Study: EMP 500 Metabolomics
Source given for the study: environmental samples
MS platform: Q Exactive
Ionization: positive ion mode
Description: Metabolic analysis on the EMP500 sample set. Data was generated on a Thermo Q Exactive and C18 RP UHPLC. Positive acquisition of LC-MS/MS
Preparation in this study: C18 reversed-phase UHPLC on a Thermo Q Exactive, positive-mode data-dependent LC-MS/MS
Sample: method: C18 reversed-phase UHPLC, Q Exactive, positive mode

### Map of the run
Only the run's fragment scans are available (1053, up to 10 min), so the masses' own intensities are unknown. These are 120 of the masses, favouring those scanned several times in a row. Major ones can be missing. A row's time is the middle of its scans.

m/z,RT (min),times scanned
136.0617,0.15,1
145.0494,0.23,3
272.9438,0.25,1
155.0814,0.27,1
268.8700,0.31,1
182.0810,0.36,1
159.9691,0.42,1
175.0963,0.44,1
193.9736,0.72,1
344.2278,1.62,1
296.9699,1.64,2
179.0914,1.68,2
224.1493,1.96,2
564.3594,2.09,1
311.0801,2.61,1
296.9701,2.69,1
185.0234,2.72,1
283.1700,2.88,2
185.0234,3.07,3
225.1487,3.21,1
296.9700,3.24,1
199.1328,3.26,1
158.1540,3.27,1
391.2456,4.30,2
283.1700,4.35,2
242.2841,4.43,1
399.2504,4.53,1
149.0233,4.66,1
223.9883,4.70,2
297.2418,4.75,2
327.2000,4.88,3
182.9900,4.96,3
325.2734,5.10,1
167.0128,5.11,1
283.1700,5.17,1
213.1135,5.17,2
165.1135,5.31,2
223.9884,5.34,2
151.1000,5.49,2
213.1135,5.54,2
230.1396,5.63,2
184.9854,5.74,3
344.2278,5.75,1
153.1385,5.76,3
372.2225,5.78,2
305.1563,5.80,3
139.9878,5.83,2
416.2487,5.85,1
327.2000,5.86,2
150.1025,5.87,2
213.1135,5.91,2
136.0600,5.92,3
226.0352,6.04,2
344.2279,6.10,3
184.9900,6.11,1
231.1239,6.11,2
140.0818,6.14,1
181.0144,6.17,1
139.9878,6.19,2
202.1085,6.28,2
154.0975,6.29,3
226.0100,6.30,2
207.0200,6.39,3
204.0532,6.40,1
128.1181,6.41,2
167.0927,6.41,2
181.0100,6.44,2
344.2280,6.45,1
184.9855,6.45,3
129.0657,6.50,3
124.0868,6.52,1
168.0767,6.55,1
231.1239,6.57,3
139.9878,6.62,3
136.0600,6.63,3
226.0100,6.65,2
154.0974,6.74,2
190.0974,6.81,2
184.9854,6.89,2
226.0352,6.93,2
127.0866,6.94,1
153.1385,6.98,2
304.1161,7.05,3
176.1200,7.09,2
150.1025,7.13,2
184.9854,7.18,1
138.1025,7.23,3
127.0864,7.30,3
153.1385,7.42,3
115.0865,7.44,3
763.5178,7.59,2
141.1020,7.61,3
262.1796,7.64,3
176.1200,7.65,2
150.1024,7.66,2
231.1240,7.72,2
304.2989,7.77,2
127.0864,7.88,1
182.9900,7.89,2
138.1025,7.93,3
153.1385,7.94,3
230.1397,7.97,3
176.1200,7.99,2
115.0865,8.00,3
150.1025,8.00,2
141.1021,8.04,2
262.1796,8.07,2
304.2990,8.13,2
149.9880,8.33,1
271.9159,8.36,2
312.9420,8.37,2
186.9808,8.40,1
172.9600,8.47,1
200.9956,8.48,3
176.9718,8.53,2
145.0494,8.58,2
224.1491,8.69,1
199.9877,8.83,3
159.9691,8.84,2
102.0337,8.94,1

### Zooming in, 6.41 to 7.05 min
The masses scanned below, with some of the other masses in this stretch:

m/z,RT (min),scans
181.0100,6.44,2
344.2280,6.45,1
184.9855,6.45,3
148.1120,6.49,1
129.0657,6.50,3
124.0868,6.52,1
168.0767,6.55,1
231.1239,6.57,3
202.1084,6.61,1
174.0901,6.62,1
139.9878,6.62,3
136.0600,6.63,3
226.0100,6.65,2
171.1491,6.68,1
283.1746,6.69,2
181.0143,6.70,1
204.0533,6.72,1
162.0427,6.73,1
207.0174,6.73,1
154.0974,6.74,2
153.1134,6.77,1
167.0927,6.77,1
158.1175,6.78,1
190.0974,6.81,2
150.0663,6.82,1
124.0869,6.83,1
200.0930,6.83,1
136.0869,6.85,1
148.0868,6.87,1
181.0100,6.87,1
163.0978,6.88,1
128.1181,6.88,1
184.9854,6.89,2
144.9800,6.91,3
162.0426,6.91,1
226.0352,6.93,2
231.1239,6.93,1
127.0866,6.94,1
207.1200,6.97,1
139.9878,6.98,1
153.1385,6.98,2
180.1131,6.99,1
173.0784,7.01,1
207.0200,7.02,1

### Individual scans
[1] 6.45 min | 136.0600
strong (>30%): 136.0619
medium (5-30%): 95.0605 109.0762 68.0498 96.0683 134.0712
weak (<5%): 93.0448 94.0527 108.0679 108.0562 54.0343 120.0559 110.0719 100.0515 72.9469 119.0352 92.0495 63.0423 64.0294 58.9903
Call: Ion formula probably C5H6N5+.

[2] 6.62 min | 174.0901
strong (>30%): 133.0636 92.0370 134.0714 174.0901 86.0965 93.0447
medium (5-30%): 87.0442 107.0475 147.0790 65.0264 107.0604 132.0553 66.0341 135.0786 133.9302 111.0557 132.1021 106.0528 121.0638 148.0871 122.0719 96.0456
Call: Precursor loses HCN to 147.0790. By mass alone: 132.0553 C7H6N3+, 107.0604 C6H7N2+, 86.0965 C5H12N+, 66.0341 C4H4N+. Commonly read as 86.0965 (leucine or isoleucine immonium), though other structures fit.

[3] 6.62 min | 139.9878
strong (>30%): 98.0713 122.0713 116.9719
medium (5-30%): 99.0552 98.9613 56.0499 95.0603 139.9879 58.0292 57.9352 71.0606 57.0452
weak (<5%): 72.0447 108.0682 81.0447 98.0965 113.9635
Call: Likely inorganic or metal-containing ion. A better scan would help confirm this. Confidence 0.78.

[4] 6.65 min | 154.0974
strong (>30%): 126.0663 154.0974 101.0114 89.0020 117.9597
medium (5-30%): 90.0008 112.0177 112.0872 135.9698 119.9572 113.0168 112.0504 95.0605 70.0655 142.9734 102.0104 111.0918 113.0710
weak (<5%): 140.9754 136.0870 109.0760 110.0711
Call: C7H12N3O+; most likely C7H11N3O as [M+H]+. No structure assigned.

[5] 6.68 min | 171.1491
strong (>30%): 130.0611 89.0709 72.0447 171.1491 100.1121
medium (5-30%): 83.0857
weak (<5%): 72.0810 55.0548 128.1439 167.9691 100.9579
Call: C9H19N2O+; most likely C9H18N2O as [M+H]+. No structure assigned. Confidence 0.93.
Peak formulas, by exact mass:
  72.0447 = C3H6NO+ loss of C6H13N
  72.0810 = C4H10N+ loss of C5H9NO
  83.0857 = C6H11+ loss of C3H8N2O
  89.0709 = C3H9N2O+ loss of C6H10
  100.1121 = C6H14N+ loss of C3H5NO
  171.1491 = C9H19N2O+ (precursor)

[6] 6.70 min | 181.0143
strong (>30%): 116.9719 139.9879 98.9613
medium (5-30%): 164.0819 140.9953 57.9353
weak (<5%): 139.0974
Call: Likely inorganic or metal-containing ion. Confidence 0.80.

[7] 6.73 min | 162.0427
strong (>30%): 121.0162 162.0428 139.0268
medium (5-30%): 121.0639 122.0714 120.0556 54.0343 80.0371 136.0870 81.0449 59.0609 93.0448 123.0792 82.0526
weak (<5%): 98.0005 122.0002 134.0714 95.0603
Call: Probably not a sample metabolite as such: calcium adduct ion, CaC2H10N4O2+. Confidence 0.52.

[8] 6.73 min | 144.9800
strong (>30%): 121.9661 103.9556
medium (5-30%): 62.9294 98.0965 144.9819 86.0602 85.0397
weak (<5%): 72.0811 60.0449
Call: Likely inorganic or metal-containing ion. A better scan would help confirm this. Confidence 0.78.

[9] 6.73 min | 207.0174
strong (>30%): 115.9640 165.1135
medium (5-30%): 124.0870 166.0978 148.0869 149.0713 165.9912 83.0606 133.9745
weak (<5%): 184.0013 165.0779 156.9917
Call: Likely inorganic or metal-containing ion. A better scan would help confirm this. Confidence 0.78.

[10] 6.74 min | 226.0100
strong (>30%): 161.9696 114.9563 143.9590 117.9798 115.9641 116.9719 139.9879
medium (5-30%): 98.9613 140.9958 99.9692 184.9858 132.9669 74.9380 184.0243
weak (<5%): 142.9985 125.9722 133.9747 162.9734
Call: Likely inorganic or metal-containing ion. Confidence 0.80.

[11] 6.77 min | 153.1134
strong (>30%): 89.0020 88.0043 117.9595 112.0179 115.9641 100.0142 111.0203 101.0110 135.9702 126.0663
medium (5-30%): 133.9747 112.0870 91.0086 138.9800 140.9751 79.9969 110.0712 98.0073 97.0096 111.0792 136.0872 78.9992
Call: Ion formula probably C7H13N4+. Much of the strong signal is not assigned to this ion.

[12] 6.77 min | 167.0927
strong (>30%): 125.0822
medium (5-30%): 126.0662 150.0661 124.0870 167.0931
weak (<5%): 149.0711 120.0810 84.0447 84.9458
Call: Ion formula C7H11N4O+; adduct and structure open. Confidence 0.96.
Peak formulas, by exact mass:
  124.0870 = C6H10N3+ loss of HNCO
  125.0822 = C5H9N4+ loss of C2H2O
  126.0662 = C5H8N3O+ loss of C2H3N
  150.0661 = C7H8N3O+ loss of NH3
  167.0931 = C7H11N4O+ (precursor)

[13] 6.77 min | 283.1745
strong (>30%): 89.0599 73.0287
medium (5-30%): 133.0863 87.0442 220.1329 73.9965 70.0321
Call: [M+H]+ of C12H26O7; best candidate, uncertain: Hexaethylene glycol, OCCOCCOCCOCCOCCOCCO. Confidence 0.58. Class: Organooxygen compounds.
Possible structures for C12H26O7 [M+H]+ (probability):
  Hexaethylene glycol, OCCOCCOCCOCCOCCOCCO: 58%
  none of these: 42%
Peak formulas, by exact mass:
  73.0287 = C3H5O2+
  87.0442 = C4H7O2+
  89.0599 = C4H9O2+ loss of C8H18O5
  133.0863 = C6H13O3+ loss of C6H14O4

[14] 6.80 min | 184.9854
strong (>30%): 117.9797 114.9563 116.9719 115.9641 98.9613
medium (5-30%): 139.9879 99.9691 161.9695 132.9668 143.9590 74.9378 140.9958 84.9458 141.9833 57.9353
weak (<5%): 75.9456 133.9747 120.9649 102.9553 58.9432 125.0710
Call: Likely inorganic or metal-containing ion. Confidence 0.80.

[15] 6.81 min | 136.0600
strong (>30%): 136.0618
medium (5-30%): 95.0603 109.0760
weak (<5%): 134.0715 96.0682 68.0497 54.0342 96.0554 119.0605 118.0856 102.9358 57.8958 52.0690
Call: Ion formula probably C5H6N5+.

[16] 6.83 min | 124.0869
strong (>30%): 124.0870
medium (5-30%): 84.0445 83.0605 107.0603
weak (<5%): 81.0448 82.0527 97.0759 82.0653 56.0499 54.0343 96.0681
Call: Ion formula C6H10N3+; adduct and structure open. Confidence 0.96.
Peak formulas, by exact mass:
  54.0343 = C3H4N+ loss of C3H6N2
  56.0499 = C3H6N+ loss of C3H4N2
  81.0448 = C4H5N2+ loss of C2H5N
  82.0653 = C5H8N+ loss of CH2N2
  83.0605 = C4H7N2+ loss of C2H3N
  97.0759 = C5H9N2+ loss of HCN
  107.0603 = C6H7N2+ loss of NH3
  124.0870 = C6H10N3+ (precursor)

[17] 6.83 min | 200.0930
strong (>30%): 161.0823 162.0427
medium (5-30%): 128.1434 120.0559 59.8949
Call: C10H10N5+; most likely C10H9N5 as [M+H]+. No structure assigned. Confidence 0.83.
Peak formulas, by exact mass:
  120.0559 = C6H6N3+ loss of C4H4N2
  161.0823 = C8H9N4+ loss of C2HN

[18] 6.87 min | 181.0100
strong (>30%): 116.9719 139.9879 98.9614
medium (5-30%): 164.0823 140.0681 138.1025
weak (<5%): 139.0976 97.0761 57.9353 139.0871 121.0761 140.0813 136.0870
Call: Likely inorganic or metal-containing ion. A better scan would help confirm this. Confidence 0.78.

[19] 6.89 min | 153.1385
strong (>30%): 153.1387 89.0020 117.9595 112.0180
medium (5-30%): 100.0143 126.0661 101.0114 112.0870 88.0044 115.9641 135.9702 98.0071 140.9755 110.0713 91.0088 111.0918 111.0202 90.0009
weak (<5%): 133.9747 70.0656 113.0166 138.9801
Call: Ion formula probably C9H17N2+. A better scan would help confirm this. Much of the strong signal is not assigned to this ion.

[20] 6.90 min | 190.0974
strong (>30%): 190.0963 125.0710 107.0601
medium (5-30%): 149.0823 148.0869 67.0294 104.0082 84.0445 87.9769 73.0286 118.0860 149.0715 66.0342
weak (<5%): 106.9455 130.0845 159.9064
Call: C10H12N3O+; most likely C10H11N3O as [M+H]+. No structure assigned. Confidence 0.84.
Possible structures for C10H11N3O [M+H]+ (probability):
  Cc1cc(C)n2c(=O)cc(C)nc2n1 (in silico): 19%
  none of these: 81%
Peak formulas, by exact mass:
  66.0342 = C4H4N+ loss of C6H8N2O
  67.0294 = C3H3N2+ loss of C7H9NO
  84.0445 = C4H6NO+ loss of C6H6N2
  107.0601 = C6H7N2+ loss of C4H5NO
  125.0710 = C6H9N2O+ loss of C4H3N
  148.0869 = C8H10N3+ loss of C2H2O
  149.0715 = C8H9N2O+ loss of C2H3N
  190.0963 = C10H12N3O+ (precursor)

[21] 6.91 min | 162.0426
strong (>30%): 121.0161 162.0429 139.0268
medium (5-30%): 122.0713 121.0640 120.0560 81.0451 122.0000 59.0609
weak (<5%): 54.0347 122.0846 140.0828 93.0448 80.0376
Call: Ion formula C6H9KN3+; adduct and structure open. Another ion of the same compound would help confirm this. Confidence 0.93.
Peak formulas, by exact mass:
  54.0347 = C3H4N+ loss of C3H5KN2
  59.0609 = C2H7N2+ loss of C4H2KN
  81.0451 = C4H5N2+ loss of C2H4KN
  121.0161 = C4H6KN2+ loss of C2H3N
  122.0713 = C6H8N3+ loss of HK
  162.0429 = C6H9KN3+ (precursor)

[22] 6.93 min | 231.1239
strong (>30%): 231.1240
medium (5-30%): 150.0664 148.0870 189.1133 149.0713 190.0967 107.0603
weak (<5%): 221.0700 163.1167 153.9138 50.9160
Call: Ion formula C12H15N4O+; adduct and structure open. Confidence 1.00.
Peak formulas, by exact mass:
  107.0603 = C6H7N2+ loss of C6H8N2O
  148.0870 = C8H10N3+ loss of C4H5NO
  149.0713 = C8H9N2O+ loss of C4H6N2
  150.0664 = C7H8N3O+ loss of C5H7N
  189.1133 = C10H13N4+ loss of C2H2O
  190.0967 = C10H12N3O+ loss of C2H3N
  231.1240 = C12H15N4O+ (precursor)

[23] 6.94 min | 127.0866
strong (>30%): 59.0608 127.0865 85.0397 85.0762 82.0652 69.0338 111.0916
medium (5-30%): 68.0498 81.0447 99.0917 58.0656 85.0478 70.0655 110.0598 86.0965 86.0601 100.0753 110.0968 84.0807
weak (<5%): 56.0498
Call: C6H11N2O+; most likely C6H10N2O as [M+H]+. No structure assigned. Confidence 0.73.
Possible structures for C6H10N2O [M+H]+ (probability):
  2-methyl-1,4,5,6-tetrahydro-1,3-diazepin-7-one, CC1=NCCCC(=O)N1: 6%
  6-methyl-2-methylidene-1,3-diazinan-4-one, C=C1NC(=O)CC(C)N1: 4%
  none of these: 90%
Peak formulas, by exact mass:
  56.0498 = C3H6N+ loss of C3H5NO
  58.0656 = C3H8N+ loss of C3H3NO
  59.0608 = C2H7N2+ loss of C4H4O
  68.0498 = C4H6N+ loss of C2H5NO
  69.0338 = C4H5O+ loss of C2H6N2
  70.0655 = C4H8N+ loss of C2H3NO
  81.0447 = C4H5N2+ loss of C2H6O
  82.0652 = C5H8N+ loss of CH3NO
  84.0807 = C5H10N+ loss of HNCO
  85.0397 = C3H5N2O+ loss of C3H6
  85.0762 = C4H9N2+ loss of C2H2O
  86.0601 = C4H8NO+ loss of C2H3N
  99.0917 = C5H11N2+ loss of CO
  100.0753 = C5H10NO+ loss of HCN
  110.0598 = C6H8NO+ loss of NH3
  127.0865 = C6H11N2O+ (precursor)

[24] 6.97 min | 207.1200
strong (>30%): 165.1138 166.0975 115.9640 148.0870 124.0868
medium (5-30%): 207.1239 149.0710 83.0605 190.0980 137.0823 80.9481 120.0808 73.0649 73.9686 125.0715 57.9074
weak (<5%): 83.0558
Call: By mass alone: 124.0868 C6H10N3+, 83.0605 C4H7N2+.

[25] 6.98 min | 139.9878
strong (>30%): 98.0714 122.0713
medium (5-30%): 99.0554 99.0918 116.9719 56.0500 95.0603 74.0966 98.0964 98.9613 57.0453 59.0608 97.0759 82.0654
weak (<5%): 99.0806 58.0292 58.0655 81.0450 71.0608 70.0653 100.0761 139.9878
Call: Likely inorganic or metal-containing ion. A better scan would help confirm this. Confidence 0.78.

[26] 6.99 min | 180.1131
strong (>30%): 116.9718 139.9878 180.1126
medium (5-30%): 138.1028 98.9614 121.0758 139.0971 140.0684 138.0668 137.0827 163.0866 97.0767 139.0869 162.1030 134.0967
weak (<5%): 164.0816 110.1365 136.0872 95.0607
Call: C9H14N3O+; most likely C9H13N3O as [M+H]+. No structure assigned. Much of the strong signal is not assigned to this ion.

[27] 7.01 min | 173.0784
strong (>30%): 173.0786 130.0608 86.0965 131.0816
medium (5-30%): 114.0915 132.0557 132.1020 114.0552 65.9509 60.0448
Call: By mass alone: 131.0816 C5H11N2O2+, 114.0552 C5H8NO2+.

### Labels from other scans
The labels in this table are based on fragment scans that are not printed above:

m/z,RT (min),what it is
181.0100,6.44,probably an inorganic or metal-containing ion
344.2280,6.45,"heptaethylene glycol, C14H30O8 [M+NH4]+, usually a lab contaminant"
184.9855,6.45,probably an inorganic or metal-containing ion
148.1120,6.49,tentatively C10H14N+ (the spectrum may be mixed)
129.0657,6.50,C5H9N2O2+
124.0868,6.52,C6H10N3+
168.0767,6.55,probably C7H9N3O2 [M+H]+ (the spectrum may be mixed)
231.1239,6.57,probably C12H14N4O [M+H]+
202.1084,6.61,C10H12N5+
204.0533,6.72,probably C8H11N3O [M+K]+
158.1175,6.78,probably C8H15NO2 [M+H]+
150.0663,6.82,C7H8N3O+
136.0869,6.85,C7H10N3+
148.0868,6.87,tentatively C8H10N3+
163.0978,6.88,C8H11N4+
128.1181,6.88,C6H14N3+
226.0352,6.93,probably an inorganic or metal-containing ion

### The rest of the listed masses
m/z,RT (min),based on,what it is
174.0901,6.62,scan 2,not assigned
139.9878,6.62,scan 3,probably an inorganic or metal-containing ion
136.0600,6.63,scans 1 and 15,tentatively C5H6N5+
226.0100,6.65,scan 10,probably an inorganic or metal-containing ion
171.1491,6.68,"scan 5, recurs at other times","probably C9H18N2O [M+H]+ (perhaps background, or a peak's tail)"
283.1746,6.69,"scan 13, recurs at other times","tentatively Hexaethylene glycol, C12H26O7 [M+H]+, usually a lab contaminant (perhaps background, or a peak's tail)"
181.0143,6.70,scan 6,probably an inorganic or metal-containing ion
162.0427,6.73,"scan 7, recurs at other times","probably a calcium adduct ion (perhaps background, or a peak's tail)"
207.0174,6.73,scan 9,probably an inorganic or metal-containing ion
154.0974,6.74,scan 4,probably C7H11N3O [M+H]+
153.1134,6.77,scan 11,tentatively C7H13N4+ (the spectrum may be mixed)
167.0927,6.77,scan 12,C7H11N4O+
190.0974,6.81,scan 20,probably C10H11N3O [M+H]+
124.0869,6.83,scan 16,C6H10N3+
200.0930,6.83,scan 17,probably C10H9N5 [M+H]+
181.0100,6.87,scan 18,probably an inorganic or metal-containing ion
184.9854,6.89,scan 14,probably an inorganic or metal-containing ion
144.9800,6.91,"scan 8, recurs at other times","probably an inorganic or metal-containing ion (perhaps background, or a peak's tail)"
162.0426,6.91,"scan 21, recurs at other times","probably C6H9KN3+ (perhaps background, or a peak's tail)"
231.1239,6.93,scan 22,C12H15N4O+
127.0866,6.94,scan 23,probably C6H10N2O [M+H]+
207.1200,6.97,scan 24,not assigned
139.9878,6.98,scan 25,probably an inorganic or metal-containing ion
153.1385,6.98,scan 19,tentatively C9H17N2+ (the spectrum may be mixed)
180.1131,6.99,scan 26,probably C9H13N3O [M+H]+ (the spectrum may be mixed)
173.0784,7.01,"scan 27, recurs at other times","not assigned (perhaps background, or a peak's tail)"
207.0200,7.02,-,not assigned